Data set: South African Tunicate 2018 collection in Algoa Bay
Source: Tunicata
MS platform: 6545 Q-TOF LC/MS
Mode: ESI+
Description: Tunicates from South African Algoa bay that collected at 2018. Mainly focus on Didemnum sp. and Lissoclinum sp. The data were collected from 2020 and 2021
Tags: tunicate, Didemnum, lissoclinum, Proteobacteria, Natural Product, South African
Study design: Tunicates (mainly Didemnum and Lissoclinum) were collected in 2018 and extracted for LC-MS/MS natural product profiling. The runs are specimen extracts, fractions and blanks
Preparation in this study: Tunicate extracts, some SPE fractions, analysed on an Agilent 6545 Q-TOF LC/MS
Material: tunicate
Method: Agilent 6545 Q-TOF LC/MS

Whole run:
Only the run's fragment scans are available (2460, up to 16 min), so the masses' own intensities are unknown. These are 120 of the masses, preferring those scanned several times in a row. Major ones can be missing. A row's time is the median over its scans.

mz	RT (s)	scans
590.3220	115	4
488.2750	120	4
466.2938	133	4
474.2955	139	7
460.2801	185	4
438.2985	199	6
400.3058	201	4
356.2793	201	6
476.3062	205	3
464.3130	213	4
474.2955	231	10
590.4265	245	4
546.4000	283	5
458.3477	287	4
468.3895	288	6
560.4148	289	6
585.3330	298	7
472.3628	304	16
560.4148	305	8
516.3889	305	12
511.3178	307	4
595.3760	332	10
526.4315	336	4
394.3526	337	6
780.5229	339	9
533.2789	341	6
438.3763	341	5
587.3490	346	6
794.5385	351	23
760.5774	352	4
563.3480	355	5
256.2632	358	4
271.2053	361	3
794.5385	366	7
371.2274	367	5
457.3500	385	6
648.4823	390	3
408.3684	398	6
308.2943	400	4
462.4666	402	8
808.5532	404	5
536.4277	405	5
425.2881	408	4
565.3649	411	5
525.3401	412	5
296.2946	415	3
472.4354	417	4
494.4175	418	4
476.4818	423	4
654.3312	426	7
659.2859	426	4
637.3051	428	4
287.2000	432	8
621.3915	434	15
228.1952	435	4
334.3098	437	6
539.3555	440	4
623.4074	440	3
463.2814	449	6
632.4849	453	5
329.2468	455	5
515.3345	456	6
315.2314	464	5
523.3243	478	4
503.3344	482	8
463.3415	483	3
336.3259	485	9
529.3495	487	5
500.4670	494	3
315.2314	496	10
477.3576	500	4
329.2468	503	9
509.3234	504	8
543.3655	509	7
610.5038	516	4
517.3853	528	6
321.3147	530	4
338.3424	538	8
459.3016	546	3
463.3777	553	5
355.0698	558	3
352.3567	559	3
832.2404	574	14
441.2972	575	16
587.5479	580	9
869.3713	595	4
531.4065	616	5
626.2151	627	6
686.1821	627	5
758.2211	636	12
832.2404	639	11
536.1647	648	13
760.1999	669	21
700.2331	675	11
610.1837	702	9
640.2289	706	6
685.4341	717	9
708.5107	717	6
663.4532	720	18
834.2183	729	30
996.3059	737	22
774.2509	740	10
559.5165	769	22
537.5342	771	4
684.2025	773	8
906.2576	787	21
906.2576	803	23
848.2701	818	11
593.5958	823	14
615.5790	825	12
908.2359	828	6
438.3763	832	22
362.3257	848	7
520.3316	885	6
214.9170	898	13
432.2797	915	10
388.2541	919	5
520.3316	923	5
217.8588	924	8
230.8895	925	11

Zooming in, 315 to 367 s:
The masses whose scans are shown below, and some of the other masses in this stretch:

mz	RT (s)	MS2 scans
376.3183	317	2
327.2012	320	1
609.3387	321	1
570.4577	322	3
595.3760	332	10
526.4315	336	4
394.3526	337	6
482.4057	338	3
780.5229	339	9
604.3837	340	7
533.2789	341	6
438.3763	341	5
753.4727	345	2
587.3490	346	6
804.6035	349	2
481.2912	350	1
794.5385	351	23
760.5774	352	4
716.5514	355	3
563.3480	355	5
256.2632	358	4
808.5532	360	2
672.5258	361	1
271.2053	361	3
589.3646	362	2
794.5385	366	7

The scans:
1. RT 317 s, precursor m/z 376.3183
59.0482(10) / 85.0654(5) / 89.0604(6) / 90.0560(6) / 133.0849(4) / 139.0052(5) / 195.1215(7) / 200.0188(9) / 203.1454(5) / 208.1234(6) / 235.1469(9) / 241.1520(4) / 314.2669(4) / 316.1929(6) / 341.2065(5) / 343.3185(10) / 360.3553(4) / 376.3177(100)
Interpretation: Low-mass fragments fit 89.0604 C4H9O2+, 85.0654 C5H9O+.

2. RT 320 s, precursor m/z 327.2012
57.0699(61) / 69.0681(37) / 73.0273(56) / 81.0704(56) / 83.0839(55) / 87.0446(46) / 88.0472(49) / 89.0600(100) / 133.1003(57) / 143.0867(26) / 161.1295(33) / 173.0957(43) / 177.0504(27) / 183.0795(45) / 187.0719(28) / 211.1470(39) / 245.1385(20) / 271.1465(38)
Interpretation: Likely heptaethylene glycol, OCCOCCOCCOCCOCCOCCOCCO (C14H30O8, [M+H]+).

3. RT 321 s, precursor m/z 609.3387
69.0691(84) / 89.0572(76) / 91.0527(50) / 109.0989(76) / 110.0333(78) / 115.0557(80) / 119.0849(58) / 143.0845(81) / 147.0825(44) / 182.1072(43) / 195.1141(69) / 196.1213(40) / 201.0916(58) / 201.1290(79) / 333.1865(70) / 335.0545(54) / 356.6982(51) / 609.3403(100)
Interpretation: Ion formula probably C34H50NaO8+.
Fragment ions: m/z 69.0691 C5H9+; m/z 119.0849 C9H11+; m/z 143.0845 C11H11+; m/z 201.0916 C13H13O2+; m/z 609.3403 C34H50NaO8+ (precursor)

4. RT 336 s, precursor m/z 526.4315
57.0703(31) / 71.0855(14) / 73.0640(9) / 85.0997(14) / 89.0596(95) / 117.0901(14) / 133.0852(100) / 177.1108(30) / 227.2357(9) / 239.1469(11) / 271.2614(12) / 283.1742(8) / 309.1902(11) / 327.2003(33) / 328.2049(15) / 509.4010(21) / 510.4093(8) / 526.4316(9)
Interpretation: Ion C27H60NO8+, likely [M+NH4]+ of C27H56O8; structure open. Likely class: Organooxygen compounds.
Chance of each structure for C27H56O8 [M+NH4]+: CCCCCCCCCCCCCOCCOCCOCCOCCOCCOCCOCCO: 44%; CC(C)CCCCCCCCCCOCCOCCOCCOCCOCCOCCOCCO: 5%; something else: 51%
Fragment ions: m/z 57.0703 C4H9+; m/z 71.0855 C5H11+; m/z 73.0640 C4H9O+; m/z 117.0901 C6H13O2+; m/z 227.2357 C15H31O+; m/z 283.1742 C12H27O7+; m/z 327.2003 C14H31O8+; m/z 526.4316 C27H60NO8+ (precursor)

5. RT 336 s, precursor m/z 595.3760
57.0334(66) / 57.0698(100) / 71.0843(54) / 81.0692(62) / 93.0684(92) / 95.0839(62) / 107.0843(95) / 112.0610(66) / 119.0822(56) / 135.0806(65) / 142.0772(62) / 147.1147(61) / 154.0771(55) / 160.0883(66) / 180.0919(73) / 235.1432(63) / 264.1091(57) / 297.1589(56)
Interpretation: Ion formula probably C38H52NaO4+. A better scan would help confirm this.
Fragment ions: m/z 57.0334 C3H5O+; m/z 57.0698 C4H9+; m/z 81.0692 C6H9+; m/z 135.0806 C9H11O+; m/z 142.0772 C11H10+•; m/z 154.0771 C12H10+•; m/z 160.0883 C11H12O+•

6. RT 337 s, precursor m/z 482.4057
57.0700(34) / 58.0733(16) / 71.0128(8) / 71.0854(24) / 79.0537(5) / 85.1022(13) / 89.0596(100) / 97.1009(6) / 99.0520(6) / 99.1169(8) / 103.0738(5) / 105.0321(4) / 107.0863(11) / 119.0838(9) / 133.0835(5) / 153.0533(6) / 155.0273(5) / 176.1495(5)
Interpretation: Ion C25H56NO7+, likely [M+NH4]+ of C25H52O7; structure open. Likely class: Organooxygen compounds. A better scan would help confirm this.
Chance of each structure for C25H52O7 [M+NH4]+: CCCCCCCCCCCCCOCCOCCOCCOCCOCCOCCO: 43%; something else: 57%
Fragment ions: m/z 57.0700 C4H9+; m/z 71.0128 C3H3O2+; m/z 71.0854 C5H11+; m/z 79.0537 C6H7+; m/z 97.1009 C7H13+; m/z 99.1169 C7H15+; m/z 107.0863 C8H11+

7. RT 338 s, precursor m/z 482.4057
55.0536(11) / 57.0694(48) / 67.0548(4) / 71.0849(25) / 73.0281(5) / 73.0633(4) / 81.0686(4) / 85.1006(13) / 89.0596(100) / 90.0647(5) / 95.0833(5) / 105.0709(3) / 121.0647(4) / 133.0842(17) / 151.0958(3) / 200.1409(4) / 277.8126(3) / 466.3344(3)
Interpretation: Ion C25H56NO7+, likely [M+NH4]+ of C25H52O7; structure open. Likely class: Organooxygen compounds.
Chance of each structure for C25H52O7 [M+NH4]+: CCCCCCCCCCCCCOCCOCCOCCOCCOCCOCCO: 48%; something else: 52%
Fragment ions: m/z 55.0536 C4H7+; m/z 57.0694 C4H9+; m/z 71.0849 C5H11+; m/z 73.0281 C3H5O2+; m/z 85.1006 C6H13+

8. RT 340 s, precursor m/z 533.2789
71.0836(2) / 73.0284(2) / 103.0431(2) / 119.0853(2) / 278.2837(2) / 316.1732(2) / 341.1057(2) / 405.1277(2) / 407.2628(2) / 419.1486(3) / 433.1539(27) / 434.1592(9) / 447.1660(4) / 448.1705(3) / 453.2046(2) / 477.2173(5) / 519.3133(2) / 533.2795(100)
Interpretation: Ion C35H37N2O3+, likely [M+H]+ of C35H36N2O3; structure open. Likely class: Benzopyrans.
Fragment ions: m/z 73.0284 C3H5O2+; m/z 119.0853 C9H11+; m/z 433.1539 C28H21N2O3+; m/z 477.2173 C31H29N2O3+ loss of C4H8; m/z 533.2795 C35H37N2O3+ (precursor)

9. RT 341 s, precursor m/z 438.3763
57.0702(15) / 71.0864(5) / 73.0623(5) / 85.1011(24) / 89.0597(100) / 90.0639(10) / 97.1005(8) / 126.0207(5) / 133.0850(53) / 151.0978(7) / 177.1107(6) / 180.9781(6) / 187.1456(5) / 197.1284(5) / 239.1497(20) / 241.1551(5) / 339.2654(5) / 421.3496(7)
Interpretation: Ion C23H52NO6+, likely [M+NH4]+ of C23H48O6; structure open. Likely class: Organooxygen compounds.
Fragment ions: m/z 57.0702 C4H9+; m/z 71.0864 C5H11+; m/z 85.1011 C6H13+; m/z 97.1005 C7H13+; m/z 239.1497 C10H23O6+

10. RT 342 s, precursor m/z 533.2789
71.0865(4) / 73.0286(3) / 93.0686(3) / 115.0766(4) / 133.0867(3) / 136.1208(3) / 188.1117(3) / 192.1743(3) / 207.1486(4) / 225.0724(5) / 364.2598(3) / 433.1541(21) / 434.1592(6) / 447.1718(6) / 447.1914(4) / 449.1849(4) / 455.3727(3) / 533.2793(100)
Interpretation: [M+H]+ of C35H36N2O3; probably 2-Anilino-3-methyl-6-(dibutylamino)fluoran, CCCCN(CCCC)c1ccc2c(c1)Oc1cc(C)c(Nc3ccccc3)cc1C21OC(=O)c2ccccc21 or a near isomer. Likely class: Benzopyrans.
Chance of each structure for C35H36N2O3 [M+H]+: 2-Anilino-3-methyl-6-(dibutylamino)fluoran, CCCCN(CCCC)c1ccc2c(c1)Oc1cc(C)c(Nc3ccccc3)cc1C21OC(=O)c2ccccc21: 20%; CCN(CCCC(C)C)c1ccc2c(c1)Oc1cc(C)c(Nc3ccccc3)cc1C21OC(=O)c2ccccc21 (in silico): 5%; CCCCCCN(CC)c1ccc2c(c1)Oc1cc(C)c(Nc3ccccc3)cc1C21OC(=O)c2ccccc21: 3%; something else: 72%
Fragment ions: m/z 71.0865 C5H11+; m/z 73.0286 C3H5O2+; m/z 192.1743 C13H22N+; m/z 207.1486 C12H19N2O+; m/z 433.1541 C28H21N2O3+; m/z 447.1718 C29H23N2O3+ loss of C6H14; m/z 449.1849 C29H25N2O3+ loss of C6H12; m/z 533.2793 C35H37N2O3+ (precursor)

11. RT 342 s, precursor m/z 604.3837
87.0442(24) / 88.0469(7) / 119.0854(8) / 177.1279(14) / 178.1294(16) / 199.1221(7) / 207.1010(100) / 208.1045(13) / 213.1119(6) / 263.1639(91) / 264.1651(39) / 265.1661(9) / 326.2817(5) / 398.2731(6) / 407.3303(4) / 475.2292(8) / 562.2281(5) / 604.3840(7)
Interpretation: Likely Cc1cc(CCC(=O)OCCOCCOCCOC(=O)CCc2cc(C)c(O)c(C(C)(C)C)c2)cc(C(C)(C)C)c1O (C34H50O8, [M+NH4]+). Likely class: Benzene and substituted derivatives.
Chance of each structure for C34H50O8 [M+NH4]+: Cc1cc(CCC(=O)OCCOCCOCCOC(=O)CCc2cc(C)c(O)c(C(C)(C)C)c2)cc(C(C)(C)C)c1O: 71%; Cc1cc(O)c(C(C)(C)C)cc1CCC(=O)OCCOCCOCCOC(=O)CCc1cc(C(C)(C)C)c(O)cc1C: 5%; something else: 24%
Fragment ions: m/z 87.0442 C4H7O2+; m/z 119.0854 C9H11+; m/z 177.1279 C12H17O+; m/z 207.1010 C12H15O3+; m/z 213.1119 C11H17O4+; m/z 263.1639 C16H23O3+; m/z 398.2731 C18H40NO8+; m/z 407.3303 C29H43O+; m/z 604.3840 C34H54NO8+ (precursor)

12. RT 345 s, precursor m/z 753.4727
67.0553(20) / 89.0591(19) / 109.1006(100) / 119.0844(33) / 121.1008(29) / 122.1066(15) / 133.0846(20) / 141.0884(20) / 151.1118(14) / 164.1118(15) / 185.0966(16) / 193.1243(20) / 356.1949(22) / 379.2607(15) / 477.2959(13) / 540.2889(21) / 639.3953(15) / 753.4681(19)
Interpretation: Ion formula probably C46H66NaO7+. A better scan would help confirm this.
Fragment ions: m/z 109.1006 C8H13+; m/z 121.1008 C9H13+; m/z 141.0884 C6H14NaO2+; m/z 151.1118 C10H15O+; m/z 185.0966 C13H13O+; m/z 356.1949 C20H29NaO4+•; m/z 379.2607 C24H36NaO2+; m/z 477.2959 C29H42NaO4+; m/z 753.4681 C46H66NaO7+ (precursor)

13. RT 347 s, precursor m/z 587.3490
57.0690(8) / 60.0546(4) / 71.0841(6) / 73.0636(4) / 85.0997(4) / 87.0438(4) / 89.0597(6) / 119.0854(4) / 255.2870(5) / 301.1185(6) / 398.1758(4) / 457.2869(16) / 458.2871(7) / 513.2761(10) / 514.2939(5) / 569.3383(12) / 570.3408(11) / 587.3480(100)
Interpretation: Ion formula probably C31H52N2NaO5S+.
Fragment ions: m/z 57.0690 C4H9+; m/z 87.0438 C4H7O2+; m/z 119.0854 C9H11+; m/z 398.1758 C21H29NNaO3S+; m/z 513.2761 C27H42N2NaO4S+ loss of C4H10O; m/z 514.2939 C28H45NNaO4S+ loss of C3H7NO; m/z 569.3383 C31H50N2NaO4S+ loss of H2O; m/z 587.3480 C31H52N2NaO5S+ (precursor)

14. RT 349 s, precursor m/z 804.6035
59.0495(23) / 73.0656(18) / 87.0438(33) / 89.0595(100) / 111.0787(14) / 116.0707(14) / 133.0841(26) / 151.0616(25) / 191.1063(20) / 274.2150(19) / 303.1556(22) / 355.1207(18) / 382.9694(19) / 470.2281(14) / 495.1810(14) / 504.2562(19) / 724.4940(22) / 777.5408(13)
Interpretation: Ion formula probably C40H86NO14+. A better scan would help confirm this.

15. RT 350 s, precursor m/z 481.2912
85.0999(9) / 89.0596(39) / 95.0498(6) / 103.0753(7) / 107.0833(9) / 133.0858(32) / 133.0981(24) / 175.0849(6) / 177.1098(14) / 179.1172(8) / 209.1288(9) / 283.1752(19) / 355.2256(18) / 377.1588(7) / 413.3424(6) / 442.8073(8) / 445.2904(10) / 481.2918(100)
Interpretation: Low-mass fragments fit 103.0753 C5H11O2+, 95.0498 C6H7O+, 89.0596 C4H9O2+.

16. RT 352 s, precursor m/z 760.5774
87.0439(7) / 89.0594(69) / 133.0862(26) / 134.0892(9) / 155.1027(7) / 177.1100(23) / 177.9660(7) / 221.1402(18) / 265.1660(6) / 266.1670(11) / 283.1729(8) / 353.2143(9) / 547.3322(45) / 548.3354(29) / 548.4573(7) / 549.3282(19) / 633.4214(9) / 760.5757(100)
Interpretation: Ion formula probably C38H82NO13+.
Fragment ions: m/z 87.0439 C4H7O2+; m/z 89.0594 C4H9O2+; m/z 133.0862 C6H13O3+; m/z 221.1402 C13H19NO2+•; m/z 266.1670 C19H22O+•; m/z 547.3322 C24H51O13+; m/z 760.5757 C38H82NO13+ (precursor)

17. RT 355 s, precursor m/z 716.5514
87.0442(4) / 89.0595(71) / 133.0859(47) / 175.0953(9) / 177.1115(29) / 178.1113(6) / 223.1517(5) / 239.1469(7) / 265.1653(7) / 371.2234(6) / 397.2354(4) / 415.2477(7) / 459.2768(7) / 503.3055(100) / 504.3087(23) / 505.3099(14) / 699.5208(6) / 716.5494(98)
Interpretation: Ion C36H78NO12+, likely [M+NH4]+ of C36H74O12; structure open. Likely class: Organooxygen compounds.
Chance of each structure for C36H74O12 [M+NH4]+: CCCCCCCCCCCCCCOCCOCCOCCOCCOCCOCCOCCOCCOCCOCCOCCO: 46%; something else: 54%
Fragment ions: m/z 89.0595 C4H9O2+; m/z 133.0859 C6H13O3+; m/z 177.1115 C8H17O4+; m/z 265.1653 C12H25O6+; m/z 503.3055 C22H47O12+; m/z 716.5494 C36H78NO12+ (precursor)

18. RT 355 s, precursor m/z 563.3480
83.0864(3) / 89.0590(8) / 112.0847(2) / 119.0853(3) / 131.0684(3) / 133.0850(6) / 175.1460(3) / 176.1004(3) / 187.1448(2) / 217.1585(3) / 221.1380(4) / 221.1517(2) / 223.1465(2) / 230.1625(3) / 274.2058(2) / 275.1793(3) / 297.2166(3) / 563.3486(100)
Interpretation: Low-mass fragments fit 119.0853 C9H11+, 89.0590 C4H9O2+, 83.0864 C6H11+.

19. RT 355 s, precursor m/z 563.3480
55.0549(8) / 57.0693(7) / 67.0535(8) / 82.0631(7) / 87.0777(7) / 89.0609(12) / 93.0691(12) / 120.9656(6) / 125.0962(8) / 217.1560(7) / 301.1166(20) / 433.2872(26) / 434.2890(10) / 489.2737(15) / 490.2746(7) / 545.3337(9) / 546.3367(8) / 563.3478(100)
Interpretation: Low-mass fragments fit 125.0962 C8H13O+, 93.0691 C7H9+, 67.0535 C5H7+, 57.0693 C4H9+, 55.0549 C4H7+.

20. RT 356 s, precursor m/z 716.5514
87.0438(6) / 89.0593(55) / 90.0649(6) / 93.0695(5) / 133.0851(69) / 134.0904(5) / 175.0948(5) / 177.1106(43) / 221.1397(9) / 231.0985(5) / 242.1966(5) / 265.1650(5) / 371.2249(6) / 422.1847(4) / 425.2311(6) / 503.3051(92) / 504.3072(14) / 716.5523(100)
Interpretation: Ion C36H78NO12+, likely [M+NH4]+ of C36H74O12; structure open. Likely class: Organooxygen compounds.
Chance of each structure for C36H74O12 [M+NH4]+: CCCCCCCCCCCCCCOCCOCCOCCOCCOCCOCCOCCOCCOCCOCCOCCO: 46%; something else: 54%
Fragment ions: m/z 87.0438 C4H7O2+; m/z 89.0593 C4H9O2+; m/z 93.0695 C7H9+; m/z 133.0851 C6H13O3+; m/z 265.1650 C12H25O6+; m/z 503.3051 C22H47O12+; m/z 716.5523 C36H78NO12+ (precursor)

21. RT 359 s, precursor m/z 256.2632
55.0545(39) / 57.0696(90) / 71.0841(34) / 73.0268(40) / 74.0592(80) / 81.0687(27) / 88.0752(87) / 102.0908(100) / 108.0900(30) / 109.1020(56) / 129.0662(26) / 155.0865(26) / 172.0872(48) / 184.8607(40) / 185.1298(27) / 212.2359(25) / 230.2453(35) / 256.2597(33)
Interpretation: Tentatively Palmitamide, CCCCCCCCCCCCCCCC(N)=O or a related isomer (C16H33NO, [M+H]+).

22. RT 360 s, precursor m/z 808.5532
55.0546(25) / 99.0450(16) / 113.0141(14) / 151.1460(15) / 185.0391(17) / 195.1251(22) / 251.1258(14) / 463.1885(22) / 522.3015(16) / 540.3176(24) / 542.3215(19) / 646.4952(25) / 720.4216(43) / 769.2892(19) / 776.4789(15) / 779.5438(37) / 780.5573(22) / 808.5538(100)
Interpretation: Losses from the precursor: CO to 780.5573. Low-mass fragments fit 55.0546 C4H7+.

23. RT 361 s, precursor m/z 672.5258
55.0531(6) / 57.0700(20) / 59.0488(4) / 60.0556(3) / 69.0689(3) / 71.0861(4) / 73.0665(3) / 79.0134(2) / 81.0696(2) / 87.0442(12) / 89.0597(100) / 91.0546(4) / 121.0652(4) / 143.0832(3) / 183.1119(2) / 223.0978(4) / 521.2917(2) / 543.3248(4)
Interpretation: Ion C34H74NO11+, likely [M+NH4]+ of C34H70O11; structure open.
Chance of each structure for C34H70O11 [M+NH4]+: CCCCCCCCCCCCCCOCCOCCOCCOCCOCCOCCOCCOCCOCCOCCO: 46%; CCCCCCCCCCCCOCCOCCOCCOCCOCCOCCOCCOCCOCCOCCOCC: 9%; something else: 45%
Fragment ions: m/z 57.0700 C4H9+; m/z 59.0488 C3H7O+; m/z 87.0442 C4H7O2+; m/z 89.0597 C4H9O2+; m/z 121.0652 C8H9O+

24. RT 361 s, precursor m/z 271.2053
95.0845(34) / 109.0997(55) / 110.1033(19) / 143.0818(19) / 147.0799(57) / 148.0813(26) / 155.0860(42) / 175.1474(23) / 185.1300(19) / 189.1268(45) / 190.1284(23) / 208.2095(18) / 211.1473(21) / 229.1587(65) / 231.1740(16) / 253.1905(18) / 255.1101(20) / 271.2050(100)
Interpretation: Composition C19H27O+; not identified further.
Fragment ions: m/z 95.0845 C7H11+; m/z 147.0799 C10H11O+; m/z 155.0860 C12H11+; m/z 175.1474 C13H19+ loss of C6H8O; m/z 189.1268 C13H17O+ loss of C6H10; m/z 211.1473 C16H19+ loss of C3H8O; m/z 229.1587 C16H21O+ loss of C3H6; m/z 231.1740 C16H23O+ loss of C3H4; m/z 271.2050 C19H27O+ (precursor)

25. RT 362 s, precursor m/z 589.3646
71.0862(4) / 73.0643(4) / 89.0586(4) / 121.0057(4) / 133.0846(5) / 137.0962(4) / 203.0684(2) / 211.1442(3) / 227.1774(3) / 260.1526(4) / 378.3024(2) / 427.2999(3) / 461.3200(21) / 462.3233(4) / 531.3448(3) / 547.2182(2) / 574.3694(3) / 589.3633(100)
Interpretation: Low-mass fragments fit 137.0962 C9H13O+, 71.0862 C5H11+.

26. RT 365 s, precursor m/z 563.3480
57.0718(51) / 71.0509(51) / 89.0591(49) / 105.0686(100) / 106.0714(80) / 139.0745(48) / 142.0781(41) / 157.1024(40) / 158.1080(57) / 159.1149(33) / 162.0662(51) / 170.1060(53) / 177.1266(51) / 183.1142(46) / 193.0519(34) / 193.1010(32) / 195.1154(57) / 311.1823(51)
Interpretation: Low-mass fragments fit 89.0591 C4H9O2+.

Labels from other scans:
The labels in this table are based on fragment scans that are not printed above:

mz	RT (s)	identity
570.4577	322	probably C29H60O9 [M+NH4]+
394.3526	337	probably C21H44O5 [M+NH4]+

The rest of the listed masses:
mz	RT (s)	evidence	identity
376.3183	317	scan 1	unassigned
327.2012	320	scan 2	likely heptaethylene glycol, C14H30O8 [M+H]+, usually a lab contaminant
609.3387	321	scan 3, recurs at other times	tentatively C34H50NaO8+ (perhaps background, or a peak's tail)
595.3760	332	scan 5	tentatively C38H52NaO4+
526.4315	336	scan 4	probably C27H56O8 [M+NH4]+
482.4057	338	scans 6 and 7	probably C25H52O7 [M+NH4]+
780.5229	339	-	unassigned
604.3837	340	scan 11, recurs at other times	likely Cc1cc(CCC(=O)OCCOCCOCCOC(=O)CCc2cc(C)c(O)c(C(C)(C)C)c2)cc(C(C)(C)C)c1O, C34H50O8 [M+NH4]+, usually a lab contaminant (perhaps background, or a peak's tail)
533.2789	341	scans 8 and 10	likely 2-Anilino-3-methyl-6-(dibutylamino)fluoran or an isomer, C35H36N2O3 [M+H]+, usually a lab contaminant
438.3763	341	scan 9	probably C23H48O6 [M+NH4]+
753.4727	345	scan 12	tentatively C46H66NaO7+
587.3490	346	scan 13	tentatively C31H52N2NaO5S+
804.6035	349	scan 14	tentatively C40H86NO14+
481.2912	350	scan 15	unassigned
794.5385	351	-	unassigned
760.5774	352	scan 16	tentatively C38H82NO13+
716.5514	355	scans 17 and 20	probably C36H74O12 [M+NH4]+
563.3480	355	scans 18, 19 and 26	unassigned
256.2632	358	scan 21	tentatively Palmitamide or an isomer, C16H33NO [M+H]+, usually a lab contaminant
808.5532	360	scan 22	unassigned
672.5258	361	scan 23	probably C34H70O11 [M+NH4]+
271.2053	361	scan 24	C19H27O+
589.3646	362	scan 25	unassigned
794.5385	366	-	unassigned